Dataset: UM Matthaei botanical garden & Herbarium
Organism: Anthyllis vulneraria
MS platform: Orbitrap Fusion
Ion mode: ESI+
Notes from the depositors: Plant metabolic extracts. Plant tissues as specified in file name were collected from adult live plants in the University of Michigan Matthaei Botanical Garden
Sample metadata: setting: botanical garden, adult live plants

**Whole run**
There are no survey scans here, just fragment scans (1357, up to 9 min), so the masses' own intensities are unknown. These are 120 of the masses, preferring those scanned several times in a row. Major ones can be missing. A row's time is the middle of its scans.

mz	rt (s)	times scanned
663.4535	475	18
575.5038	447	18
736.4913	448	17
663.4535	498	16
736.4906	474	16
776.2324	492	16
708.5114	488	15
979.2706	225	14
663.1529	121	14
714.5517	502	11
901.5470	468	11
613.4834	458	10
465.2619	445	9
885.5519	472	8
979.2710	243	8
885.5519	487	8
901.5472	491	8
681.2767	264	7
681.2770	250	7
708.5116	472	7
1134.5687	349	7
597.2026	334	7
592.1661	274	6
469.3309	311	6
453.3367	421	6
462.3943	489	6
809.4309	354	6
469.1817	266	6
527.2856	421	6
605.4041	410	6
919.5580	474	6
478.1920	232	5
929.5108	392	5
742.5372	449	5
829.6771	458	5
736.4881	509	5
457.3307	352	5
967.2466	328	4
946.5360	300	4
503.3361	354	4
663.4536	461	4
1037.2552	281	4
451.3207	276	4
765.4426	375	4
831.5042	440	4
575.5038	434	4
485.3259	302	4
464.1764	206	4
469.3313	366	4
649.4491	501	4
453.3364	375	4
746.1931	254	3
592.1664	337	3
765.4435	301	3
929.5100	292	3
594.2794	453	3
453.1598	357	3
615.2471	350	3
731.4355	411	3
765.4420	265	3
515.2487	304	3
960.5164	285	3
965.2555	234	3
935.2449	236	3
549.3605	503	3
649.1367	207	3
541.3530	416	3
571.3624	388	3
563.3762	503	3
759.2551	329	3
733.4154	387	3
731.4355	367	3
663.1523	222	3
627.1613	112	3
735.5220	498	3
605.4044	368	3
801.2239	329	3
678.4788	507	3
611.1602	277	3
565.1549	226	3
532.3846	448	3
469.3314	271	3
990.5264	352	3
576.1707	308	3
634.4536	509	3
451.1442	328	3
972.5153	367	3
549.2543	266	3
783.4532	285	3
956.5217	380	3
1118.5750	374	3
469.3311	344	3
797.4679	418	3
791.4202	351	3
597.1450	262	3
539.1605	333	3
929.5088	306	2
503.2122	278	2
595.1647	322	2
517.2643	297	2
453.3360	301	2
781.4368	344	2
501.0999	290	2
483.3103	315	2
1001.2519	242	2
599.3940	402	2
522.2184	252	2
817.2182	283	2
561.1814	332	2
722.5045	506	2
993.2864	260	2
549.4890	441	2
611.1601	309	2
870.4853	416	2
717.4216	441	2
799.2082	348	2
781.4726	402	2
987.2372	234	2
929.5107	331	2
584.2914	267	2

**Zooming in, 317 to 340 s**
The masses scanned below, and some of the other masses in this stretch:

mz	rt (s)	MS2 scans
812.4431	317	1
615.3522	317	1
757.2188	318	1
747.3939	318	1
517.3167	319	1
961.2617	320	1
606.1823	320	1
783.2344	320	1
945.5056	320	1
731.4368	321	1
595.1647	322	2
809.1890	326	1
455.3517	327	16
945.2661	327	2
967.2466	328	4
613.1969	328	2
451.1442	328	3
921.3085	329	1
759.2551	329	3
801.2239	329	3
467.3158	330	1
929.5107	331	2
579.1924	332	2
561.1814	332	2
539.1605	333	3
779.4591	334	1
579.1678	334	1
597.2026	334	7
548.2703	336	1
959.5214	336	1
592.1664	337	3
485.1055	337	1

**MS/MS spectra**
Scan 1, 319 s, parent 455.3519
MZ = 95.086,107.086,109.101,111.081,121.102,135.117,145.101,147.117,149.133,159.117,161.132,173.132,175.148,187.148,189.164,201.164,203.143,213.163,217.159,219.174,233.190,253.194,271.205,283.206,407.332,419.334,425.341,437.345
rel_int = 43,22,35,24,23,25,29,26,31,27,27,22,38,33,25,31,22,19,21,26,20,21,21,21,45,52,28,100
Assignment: Precursor loses CH2O to 425.341. Low-mass fragments fit 173.132 C13H17+, 161.132 C12H17+, 159.117 C12H15+, 149.133 C11H17+, 147.117 C11H15+, 145.101 C11H13+, 135.117 C10H15+, 121.102 C9H13+, 111.081 C7H11O+, 109.101 C8H13+, 107.086 C8H11+, 95.086 C7H11+.

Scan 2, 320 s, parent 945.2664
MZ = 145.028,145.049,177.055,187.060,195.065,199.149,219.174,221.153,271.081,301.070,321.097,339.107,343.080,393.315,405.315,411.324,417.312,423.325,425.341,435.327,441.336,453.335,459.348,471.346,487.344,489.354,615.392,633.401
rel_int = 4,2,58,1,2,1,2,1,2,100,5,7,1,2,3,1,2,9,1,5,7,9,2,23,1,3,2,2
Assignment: Ion formula probably C44H49O23+. (p = 0.88). Likely class: Flavonoids.
Fragment ions:
- 145.028 = C9H5O2+
- 177.055 = C10H9O3+
- 301.070 = C16H13O6+
- 321.097 = C16H17O7+
- 339.107 = C16H19O8+

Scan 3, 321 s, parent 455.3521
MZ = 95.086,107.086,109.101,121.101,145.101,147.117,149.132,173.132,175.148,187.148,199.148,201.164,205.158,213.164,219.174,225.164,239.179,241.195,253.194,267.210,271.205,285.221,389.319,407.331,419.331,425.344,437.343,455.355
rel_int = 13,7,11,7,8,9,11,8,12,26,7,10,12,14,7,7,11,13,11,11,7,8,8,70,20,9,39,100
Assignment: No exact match. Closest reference: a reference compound, C=C(C)C1CCC2(C(=O)O)CCC3(C)C(CCC4C5(C)CCC(=O)C(C)(C)C5C(O)CC43C)C12 ([M+H]+ 471.3469), shifted by -15.9949 (-O). So [M+H]+ of C30H46O3. The scaffold is a hypothesis.
Fragment ions:
- 95.086 = C7H11+
- 107.086 = C8H11+
- 109.101 = C8H13+
- 121.101 = C9H13+
- 145.101 = C11H13+
- 147.117 = C11H15+
- 149.132 = C11H17+
- 173.132 = C13H17+
- 175.148 = C13H19+
- 187.148 = C14H19+
- 199.148 = C15H19+
- 201.164 = C15H21+
- 205.158 = C14H21O+
- 213.164 = C16H21+
- 219.174 = C15H23O+
- 389.319 = C29H41+
- 407.331 = C29H43O+ (CH4O2 lost)
- 419.331 = C30H43O+ (2 H2O lost)
- 437.343 = C30H45O2+ (H2O lost)
- 455.355 = C30H47O3+ precursor

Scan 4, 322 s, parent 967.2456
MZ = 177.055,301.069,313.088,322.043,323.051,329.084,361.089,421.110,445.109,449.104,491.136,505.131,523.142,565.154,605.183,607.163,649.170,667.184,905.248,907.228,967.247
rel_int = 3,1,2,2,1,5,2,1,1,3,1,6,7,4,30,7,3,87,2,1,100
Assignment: C44H48NaO23+; most likely C44H48O23 as [M+Na]+. No structure assigned. (p = 0.94). Likely class: Flavonoids.
Fragment ions:
- 329.084 = C12H18NaO9+
- 967.247 = C44H48NaO23+ precursor

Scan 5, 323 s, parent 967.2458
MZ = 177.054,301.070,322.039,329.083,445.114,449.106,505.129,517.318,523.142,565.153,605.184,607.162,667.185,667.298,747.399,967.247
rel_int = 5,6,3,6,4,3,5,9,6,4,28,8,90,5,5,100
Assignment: C44H48NaO23+; most likely C44H48O23 as [M+Na]+. No structure assigned. (p = 0.93). Likely class: Flavonoids.
Fragment ions:
- 177.054 = C10H9O3+
- 329.083 = C21H13O4+
- 445.114 = C22H21O10+
- 967.247 = C44H48NaO23+ precursor

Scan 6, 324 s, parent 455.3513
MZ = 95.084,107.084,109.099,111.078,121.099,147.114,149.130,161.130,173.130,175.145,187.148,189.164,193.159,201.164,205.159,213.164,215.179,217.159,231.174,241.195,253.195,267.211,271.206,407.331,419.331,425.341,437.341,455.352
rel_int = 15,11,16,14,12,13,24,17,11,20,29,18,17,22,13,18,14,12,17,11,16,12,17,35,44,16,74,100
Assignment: Composition C30H47O3+; not identified further. May be an in-source fragment. (p = 1.00).
Fragment ions:
- 187.148 = C14H19+
- 189.164 = C14H21+
- 193.159 = C13H21O+
- 201.164 = C15H21+
- 205.159 = C14H21O+
- 213.164 = C16H21+
- 215.179 = C16H23+
- 217.159 = C15H21O+
- 231.174 = C16H23O+
- 241.195 = C18H25+
- 253.195 = C19H25+
- 267.211 = C20H27+ (C10H20O3 lost)
- 271.206 = C19H27O+ (C11H20O2 lost)
- 407.331 = C29H43O+ (CH4O2 lost)
- 419.331 = C30H43O+ (2 H2O lost)
- 425.341 = C29H45O2+ (CH2O lost)
- 437.341 = C30H45O2+ (H2O lost)
- 455.352 = C30H47O3+ precursor

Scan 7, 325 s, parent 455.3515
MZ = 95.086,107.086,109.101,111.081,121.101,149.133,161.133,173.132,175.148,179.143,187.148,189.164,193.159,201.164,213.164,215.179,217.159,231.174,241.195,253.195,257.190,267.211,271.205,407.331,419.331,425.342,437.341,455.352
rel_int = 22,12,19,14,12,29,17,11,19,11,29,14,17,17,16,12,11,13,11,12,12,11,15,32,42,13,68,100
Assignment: Composition C30H47O3+; not identified further. (p = 1.00).
Fragment ions:
- 95.086 = C7H11+
- 107.086 = C8H11+
- 109.101 = C8H13+
- 111.081 = C7H11O+
- 121.101 = C9H13+
- 149.133 = C11H17+
- 161.133 = C12H17+
- 173.132 = C13H17+
- 175.148 = C13H19+
- 179.143 = C12H19O+
- 187.148 = C14H19+
- 189.164 = C14H21+
- 193.159 = C13H21O+
- 201.164 = C15H21+
- 213.164 = C16H21+
- 215.179 = C16H23+
- 217.159 = C15H21O+
- 231.174 = C16H23O+
- 241.195 = C18H25+
- 253.195 = C19H25+
- 257.190 = C18H25O+ (C12H22O2 lost)
- 267.211 = C20H27+ (C10H20O3 lost)
- 271.205 = C19H27O+ (C11H20O2 lost)
- 407.331 = C29H43O+ (CH4O2 lost)
- 419.331 = C30H43O+ (2 H2O lost)
- 425.342 = C29H45O2+ (CH2O lost)
- 437.341 = C30H45O2+ (H2O lost)
- 455.352 = C30H47O3+ precursor

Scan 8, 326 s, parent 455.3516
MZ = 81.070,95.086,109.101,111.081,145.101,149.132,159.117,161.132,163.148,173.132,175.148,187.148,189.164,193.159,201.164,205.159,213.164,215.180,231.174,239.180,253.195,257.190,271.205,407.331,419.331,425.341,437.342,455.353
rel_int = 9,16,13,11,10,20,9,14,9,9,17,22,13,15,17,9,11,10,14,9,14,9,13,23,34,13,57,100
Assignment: Composition C30H47O3+; not identified further. (p = 1.00).
Fragment ions:
- 81.070 = C6H9+
- 95.086 = C7H11+
- 109.101 = C8H13+
- 111.081 = C7H11O+
- 145.101 = C11H13+
- 149.132 = C11H17+
- 159.117 = C12H15+
- 161.132 = C12H17+
- 163.148 = C12H19+
- 173.132 = C13H17+
- 175.148 = C13H19+
- 187.148 = C14H19+
- 189.164 = C14H21+
- 193.159 = C13H21O+
- 201.164 = C15H21+
- 205.159 = C14H21O+
- 213.164 = C16H21+
- 215.180 = C16H23+
- 231.174 = C16H23O+
- 239.180 = C18H23+
- 253.195 = C19H25+
- 257.190 = C18H25O+ (C12H22O2 lost)
- 271.205 = C19H27O+ (C11H20O2 lost)
- 407.331 = C29H43O+ (CH4O2 lost)
- 419.331 = C30H43O+ (2 H2O lost)
- 425.341 = C29H45O2+ (CH2O lost)
- 437.342 = C30H45O2+ (H2O lost)
- 455.353 = C30H47O3+ precursor

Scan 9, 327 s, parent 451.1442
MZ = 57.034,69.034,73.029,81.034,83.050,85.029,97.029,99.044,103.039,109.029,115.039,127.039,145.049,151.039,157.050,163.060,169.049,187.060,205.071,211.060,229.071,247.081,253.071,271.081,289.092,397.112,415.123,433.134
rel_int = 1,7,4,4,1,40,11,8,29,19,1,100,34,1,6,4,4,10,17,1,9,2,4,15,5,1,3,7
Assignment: Composition C18H27O13+; not identified further. (p = 1.00).
Fragment ions:
- 69.034 = C4H5O+
- 81.034 = C5H5O+
- 85.029 = C4H5O2+
- 97.029 = C5H5O2+
- 99.044 = C5H7O2+
- 103.039 = C4H7O3+
- 109.029 = C6H5O2+
- 127.039 = C6H7O3+
- 157.050 = C7H9O4+
- 187.060 = C8H11O5+
- 205.071 = C8H13O6+
- 229.071 = C10H13O6+
- 253.071 = C12H13O6+ (C6H14O7 lost)
- 271.081 = C12H15O7+ (C6H12O6 lost)
- 289.092 = C12H17O8+ (C6H10O5 lost)
- 433.134 = C18H25O12+ (H2O lost)

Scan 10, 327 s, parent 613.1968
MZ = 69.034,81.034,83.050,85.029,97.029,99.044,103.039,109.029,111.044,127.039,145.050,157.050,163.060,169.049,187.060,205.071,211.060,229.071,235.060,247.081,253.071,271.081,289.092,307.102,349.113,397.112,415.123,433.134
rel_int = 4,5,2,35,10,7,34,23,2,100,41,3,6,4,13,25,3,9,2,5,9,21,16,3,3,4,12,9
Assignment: C24H37O18+; most likely C24H36O18 as [M+H]+. No structure assigned. (p = 0.73).
Fragment ions:
- 81.034 = C5H5O+
- 85.029 = C4H5O2+
- 97.029 = C5H5O2+
- 99.044 = C5H7O2+
- 103.039 = C4H7O3+
- 109.029 = C6H5O2+
- 127.039 = C6H7O3+
- 163.060 = C6H11O5+
- 169.049 = C8H9O4+
- 187.060 = C8H11O5+
- 205.071 = C8H13O6+
- 229.071 = C10H13O6+
- 247.081 = C10H15O7+
- 253.071 = C12H13O6+
- 271.081 = C12H15O7+
- 289.092 = C12H17O8+
- 415.123 = C18H23O11+ (C6H14O7 lost)
- 433.134 = C18H25O12+ (C6H12O6 lost)

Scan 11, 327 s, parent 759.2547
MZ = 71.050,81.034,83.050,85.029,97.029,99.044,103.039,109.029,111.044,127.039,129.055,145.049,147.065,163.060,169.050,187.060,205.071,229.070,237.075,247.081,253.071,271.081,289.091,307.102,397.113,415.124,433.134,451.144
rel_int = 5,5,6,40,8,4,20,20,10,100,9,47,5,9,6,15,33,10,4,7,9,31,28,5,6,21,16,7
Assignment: Ion formula probably C30H47O22+. (p = 0.65).
Fragment ions:
- 71.050 = C4H7O+
- 81.034 = C5H5O+
- 83.050 = C5H7O+
- 85.029 = C4H5O2+
- 97.029 = C5H5O2+
- 103.039 = C4H7O3+
- 109.029 = C6H5O2+
- 111.044 = C6H7O2+
- 127.039 = C6H7O3+
- 129.055 = C6H9O3+
- 147.065 = C6H11O4+
- 163.060 = C6H11O5+
- 169.050 = C8H9O4+
- 187.060 = C8H11O5+
- 205.071 = C8H13O6+
- 229.070 = C10H13O6+
- 247.081 = C10H15O7+
- 253.071 = C12H13O6+
- 271.081 = C12H15O7+
- 289.091 = C12H17O8+
- 307.102 = C12H19O9+
- 397.113 = C18H21O10+
- 415.124 = C18H23O11+
- 433.134 = C18H25O12+
- 451.144 = C18H27O13+

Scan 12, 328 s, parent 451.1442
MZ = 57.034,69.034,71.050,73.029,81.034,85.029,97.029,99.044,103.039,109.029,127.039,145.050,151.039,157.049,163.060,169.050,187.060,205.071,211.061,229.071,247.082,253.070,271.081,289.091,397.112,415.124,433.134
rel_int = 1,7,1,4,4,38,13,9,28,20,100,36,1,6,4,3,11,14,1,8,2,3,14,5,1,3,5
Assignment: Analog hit: Licoagroside B | Cc1occc(=O)c1OC1OC(COC(=O)CC(C)(O)CC(=O)O)C(O)C(O)C1O | [M+H]+ | delta +18.0106 | +H2O. That gives C18H27O13+. Probably water added: a hydrated form, or a less dehydrated ion of the same compound; the site is not known. The link is tentative.
Fragment ions:
- 69.034 = C4H5O+
- 71.050 = C4H7O+
- 73.029 = C3H5O2+
- 81.034 = C5H5O+
- 85.029 = C4H5O2+
- 97.029 = C5H5O2+
- 99.044 = C5H7O2+
- 103.039 = C4H7O3+
- 109.029 = C6H5O2+
- 127.039 = C6H7O3+
- 163.060 = C6H11O5+
- 169.050 = C8H9O4+
- 187.060 = C8H11O5+
- 205.071 = C8H13O6+
- 271.081 = C12H15O7+ (C6H12O6 lost)
- 289.091 = C12H17O8+ (C6H10O5 lost)
- 433.134 = C18H25O12+ (H2O lost)

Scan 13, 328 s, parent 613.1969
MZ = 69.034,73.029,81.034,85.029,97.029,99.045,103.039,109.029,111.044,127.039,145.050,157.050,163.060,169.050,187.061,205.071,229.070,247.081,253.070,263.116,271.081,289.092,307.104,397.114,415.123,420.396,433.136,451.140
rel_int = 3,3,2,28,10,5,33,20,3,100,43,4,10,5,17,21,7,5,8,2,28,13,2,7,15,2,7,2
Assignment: C24H37O18+; most likely C24H36O18 as [M+H]+. No structure assigned. (p = 0.73).
Fragment ions:
- 85.029 = C4H5O2+
- 97.029 = C5H5O2+
- 99.045 = C5H7O2+
- 103.039 = C4H7O3+
- 109.029 = C6H5O2+
- 127.039 = C6H7O3+
- 157.050 = C7H9O4+
- 163.060 = C6H11O5+
- 169.050 = C8H9O4+
- 187.061 = C8H11O5+
- 205.071 = C8H13O6+
- 229.070 = C10H13O6+
- 247.081 = C10H15O7+
- 253.070 = C12H13O6+
- 271.081 = C12H15O7+
- 289.092 = C12H17O8+
- 415.123 = C18H23O11+ (C6H14O7 lost)
- 433.136 = C18H25O12+ (C6H12O6 lost)

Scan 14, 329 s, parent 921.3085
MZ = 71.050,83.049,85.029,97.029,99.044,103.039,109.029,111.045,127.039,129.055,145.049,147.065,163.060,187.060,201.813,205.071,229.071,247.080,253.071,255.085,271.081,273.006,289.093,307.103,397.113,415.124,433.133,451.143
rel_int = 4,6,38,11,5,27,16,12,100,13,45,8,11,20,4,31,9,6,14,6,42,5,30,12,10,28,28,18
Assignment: Ion formula probably C36H57O27+. (p = 0.58).
Possible structures (probability):
- 0.14 OCC(O)C1OCC(O)C1OC1OC(CO)C(O)C(OC2OC3COC(C2O)C3OC2OC(CO)C(O)C(OC3OC4COC(C3O)C4OC3OC(CO)C(O)C(O)C3O)C2O)C1O as [M+H-H2O]+
- 0.04 OCC1OC(OC2C3COC2C(O)C(OC2C(O)C(CO)OC(OC4C5COC4C(O)C(OC4C(O)C(CO)OC(OC6C7COC6C(O)CO7)C4O)O5)C2O)O3)C(O)C(O)C1O as [M+H]+
- 0.82 something else
Fragment ions:
- 71.050 = C4H7O+
- 83.049 = C5H7O+
- 85.029 = C4H5O2+
- 97.029 = C5H5O2+
- 99.044 = C5H7O2+
- 103.039 = C4H7O3+
- 109.029 = C6H5O2+
- 111.045 = C6H7O2+
- 127.039 = C6H7O3+
- 129.055 = C6H9O3+
- 147.065 = C6H11O4+
- 163.060 = C6H11O5+
- 187.060 = C8H11O5+
- 205.071 = C8H13O6+
- 229.071 = C10H13O6+
- 253.071 = C12H13O6+
- 271.081 = C12H15O7+
- 289.093 = C12H17O8+
- 307.103 = C12H19O9+
- 397.113 = C18H21O10+
- 415.124 = C18H23O11+
- 433.133 = C18H25O12+

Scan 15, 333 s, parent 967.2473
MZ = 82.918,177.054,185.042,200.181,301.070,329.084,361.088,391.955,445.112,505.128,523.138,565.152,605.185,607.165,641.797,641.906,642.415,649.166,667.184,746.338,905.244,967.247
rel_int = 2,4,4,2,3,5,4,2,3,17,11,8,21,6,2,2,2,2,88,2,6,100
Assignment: C44H48NaO23+; most likely C44H48O23 as [M+Na]+. No structure assigned. (p = 0.93). Likely class: Flavonoids.
Fragment ions:
- 177.054 = C10H9O3+
- 185.042 = C6H10NaO5+
- 329.084 = C12H18NaO9+
- 967.247 = C44H48NaO23+ precursor

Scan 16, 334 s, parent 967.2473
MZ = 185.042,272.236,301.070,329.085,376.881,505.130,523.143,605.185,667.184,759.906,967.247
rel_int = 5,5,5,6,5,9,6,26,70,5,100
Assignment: C44H48NaO23+; most likely C44H48O23 as [M+Na]+. No structure assigned. (p = 0.94). Likely class: Flavonoids.
Fragment ions:
- 185.042 = C6H10NaO5+
- 329.085 = C12H18NaO9+
- 505.130 = C31H21O7+
- 967.247 = C44H48NaO23+ precursor

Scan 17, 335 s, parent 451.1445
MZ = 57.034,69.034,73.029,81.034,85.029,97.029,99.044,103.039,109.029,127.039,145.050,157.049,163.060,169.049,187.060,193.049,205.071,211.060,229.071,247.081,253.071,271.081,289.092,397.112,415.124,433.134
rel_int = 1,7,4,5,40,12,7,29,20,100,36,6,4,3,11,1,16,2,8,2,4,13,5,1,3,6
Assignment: Composition C18H27O13+; not identified further. (p = 1.00).
Fragment ions:
- 69.034 = C4H5O+
- 81.034 = C5H5O+
- 85.029 = C4H5O2+
- 97.029 = C5H5O2+
- 99.044 = C5H7O2+
- 103.039 = C4H7O3+
- 109.029 = C6H5O2+
- 127.039 = C6H7O3+
- 157.049 = C7H9O4+
- 187.060 = C8H11O5+
- 205.071 = C8H13O6+
- 229.071 = C10H13O6+
- 271.081 = C12H15O7+ (C6H12O6 lost)
- 289.092 = C12H17O8+ (C6H10O5 lost)
- 433.134 = C18H25O12+ (H2O lost)

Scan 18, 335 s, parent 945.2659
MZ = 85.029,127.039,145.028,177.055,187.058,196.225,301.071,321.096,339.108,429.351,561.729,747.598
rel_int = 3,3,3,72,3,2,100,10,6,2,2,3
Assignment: This mass peaks at the same time as that of scan 4, and together they fit one molecule, C44H48O23, as [M+Na]+ there and [M+H]+ here. That would make the ion C44H49O23+.
Fragment ions:
- 177.055 = C10H9O3+
- 301.071 = C16H13O6+
- 321.096 = C16H17O7+
- 339.108 = C16H19O8+

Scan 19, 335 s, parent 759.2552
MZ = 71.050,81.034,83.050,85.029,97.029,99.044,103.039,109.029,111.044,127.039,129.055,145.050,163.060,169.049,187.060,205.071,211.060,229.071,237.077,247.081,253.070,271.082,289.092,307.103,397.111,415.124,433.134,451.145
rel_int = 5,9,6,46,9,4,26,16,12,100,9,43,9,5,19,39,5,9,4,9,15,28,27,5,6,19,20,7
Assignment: Ion formula probably C30H47O22+. (p = 0.65).
Fragment ions:
- 71.050 = C4H7O+
- 81.034 = C5H5O+
- 83.050 = C5H7O+
- 85.029 = C4H5O2+
- 97.029 = C5H5O2+
- 99.044 = C5H7O2+
- 103.039 = C4H7O3+
- 109.029 = C6H5O2+
- 111.044 = C6H7O2+
- 127.039 = C6H7O3+
- 129.055 = C6H9O3+
- 163.060 = C6H11O5+
- 169.049 = C8H9O4+
- 187.060 = C8H11O5+
- 205.071 = C8H13O6+
- 211.060 = C10H11O5+
- 229.071 = C10H13O6+
- 237.077 = C12H13O5+
- 247.081 = C10H15O7+
- 253.070 = C12H13O6+
- 271.082 = C12H15O7+
- 289.092 = C12H17O8+
- 307.103 = C12H19O9+
- 415.124 = C18H23O11+
- 433.134 = C18H25O12+
- 451.145 = C18H27O13+

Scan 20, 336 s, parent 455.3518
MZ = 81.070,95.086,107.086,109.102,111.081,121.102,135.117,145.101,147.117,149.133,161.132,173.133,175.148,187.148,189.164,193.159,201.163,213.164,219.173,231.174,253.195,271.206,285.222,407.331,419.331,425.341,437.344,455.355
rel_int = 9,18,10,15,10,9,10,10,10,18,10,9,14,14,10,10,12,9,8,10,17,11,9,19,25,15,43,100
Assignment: Composition C30H47O3+; not identified further. (p = 1.00).
Fragment ions:
- 81.070 = C6H9+
- 95.086 = C7H11+
- 107.086 = C8H11+
- 109.102 = C8H13+
- 111.081 = C7H11O+
- 121.102 = C9H13+
- 135.117 = C10H15+
- 145.101 = C11H13+
- 147.117 = C11H15+
- 149.133 = C11H17+
- 161.132 = C12H17+
- 173.133 = C13H17+
- 175.148 = C13H19+
- 187.148 = C14H19+
- 189.164 = C14H21+
- 193.159 = C13H21O+
- 201.163 = C15H21+
- 213.164 = C16H21+
- 231.174 = C16H23O+
- 253.195 = C19H25+
- 271.206 = C19H27O+ (C11H20O2 lost)
- 285.222 = C20H29O+ (C10H18O2 lost)
- 407.331 = C29H43O+ (CH4O2 lost)
- 419.331 = C30H43O+ (2 H2O lost)
- 425.341 = C29H45O2+ (CH2O lost)
- 437.344 = C30H45O2+ (H2O lost)
- 455.355 = C30H47O3+ precursor

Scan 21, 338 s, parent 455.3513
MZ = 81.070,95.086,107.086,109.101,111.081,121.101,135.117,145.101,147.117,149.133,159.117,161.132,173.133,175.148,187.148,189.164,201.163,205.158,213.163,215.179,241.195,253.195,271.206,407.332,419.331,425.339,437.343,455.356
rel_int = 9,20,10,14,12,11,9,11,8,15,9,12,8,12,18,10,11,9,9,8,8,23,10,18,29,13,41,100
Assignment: Composition C30H47O3+; not identified further. May be an in-source fragment. (p = 1.00).
Fragment ions:
- 81.070 = C6H9+
- 95.086 = C7H11+
- 107.086 = C8H11+
- 109.101 = C8H13+
- 111.081 = C7H11O+
- 121.101 = C9H13+
- 135.117 = C10H15+
- 145.101 = C11H13+
- 147.117 = C11H15+
- 149.133 = C11H17+
- 159.117 = C12H15+
- 161.132 = C12H17+
- 173.133 = C13H17+
- 175.148 = C13H19+
- 187.148 = C14H19+
- 189.164 = C14H21+
- 201.163 = C15H21+
- 215.179 = C16H23+
- 241.195 = C18H25+
- 253.195 = C19H25+
- 271.206 = C19H27O+ (C11H20O2 lost)
- 407.332 = C29H43O+ (CH4O2 lost)
- 419.331 = C30H43O+ (2 H2O lost)
- 437.343 = C30H45O2+ (H2O lost)
- 455.356 = C30H47O3+ precursor

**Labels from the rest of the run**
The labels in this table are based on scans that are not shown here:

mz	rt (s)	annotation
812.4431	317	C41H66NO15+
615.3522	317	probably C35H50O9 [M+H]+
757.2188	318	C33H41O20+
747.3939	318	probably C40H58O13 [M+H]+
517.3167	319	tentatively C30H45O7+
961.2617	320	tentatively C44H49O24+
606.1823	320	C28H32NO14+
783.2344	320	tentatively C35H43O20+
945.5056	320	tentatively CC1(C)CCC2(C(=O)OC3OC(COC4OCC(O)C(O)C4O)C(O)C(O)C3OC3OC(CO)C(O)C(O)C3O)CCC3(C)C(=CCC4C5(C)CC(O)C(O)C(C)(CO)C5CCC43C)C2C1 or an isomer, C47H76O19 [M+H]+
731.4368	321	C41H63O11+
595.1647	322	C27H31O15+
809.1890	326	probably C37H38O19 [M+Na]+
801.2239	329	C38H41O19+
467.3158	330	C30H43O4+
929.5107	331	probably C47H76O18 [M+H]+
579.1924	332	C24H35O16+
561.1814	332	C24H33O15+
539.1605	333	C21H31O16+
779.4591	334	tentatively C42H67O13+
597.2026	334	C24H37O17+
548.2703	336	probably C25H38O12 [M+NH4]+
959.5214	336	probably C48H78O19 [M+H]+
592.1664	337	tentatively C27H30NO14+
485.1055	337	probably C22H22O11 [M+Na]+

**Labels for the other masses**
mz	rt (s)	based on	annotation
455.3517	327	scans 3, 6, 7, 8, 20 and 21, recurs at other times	probably C30H46O3 [M+H]+ (perhaps background, or a peak's tail)
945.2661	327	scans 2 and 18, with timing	probably [M+H]+ of the molecule that gives 967.2466 (C44H48O23)
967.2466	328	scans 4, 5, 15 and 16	probably C44H48O23 [M+Na]+
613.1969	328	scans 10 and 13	probably C24H36O18 [M+H]+
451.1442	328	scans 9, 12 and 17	C18H27O13+
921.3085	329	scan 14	tentatively C36H57O27+
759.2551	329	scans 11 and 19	tentatively C30H47O22+
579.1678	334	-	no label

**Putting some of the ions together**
- At 328 s, 2 masses probably come from one molecule, C44H48O23: 967.2466 [M+Na]+ and 945.2661 [M+H]+.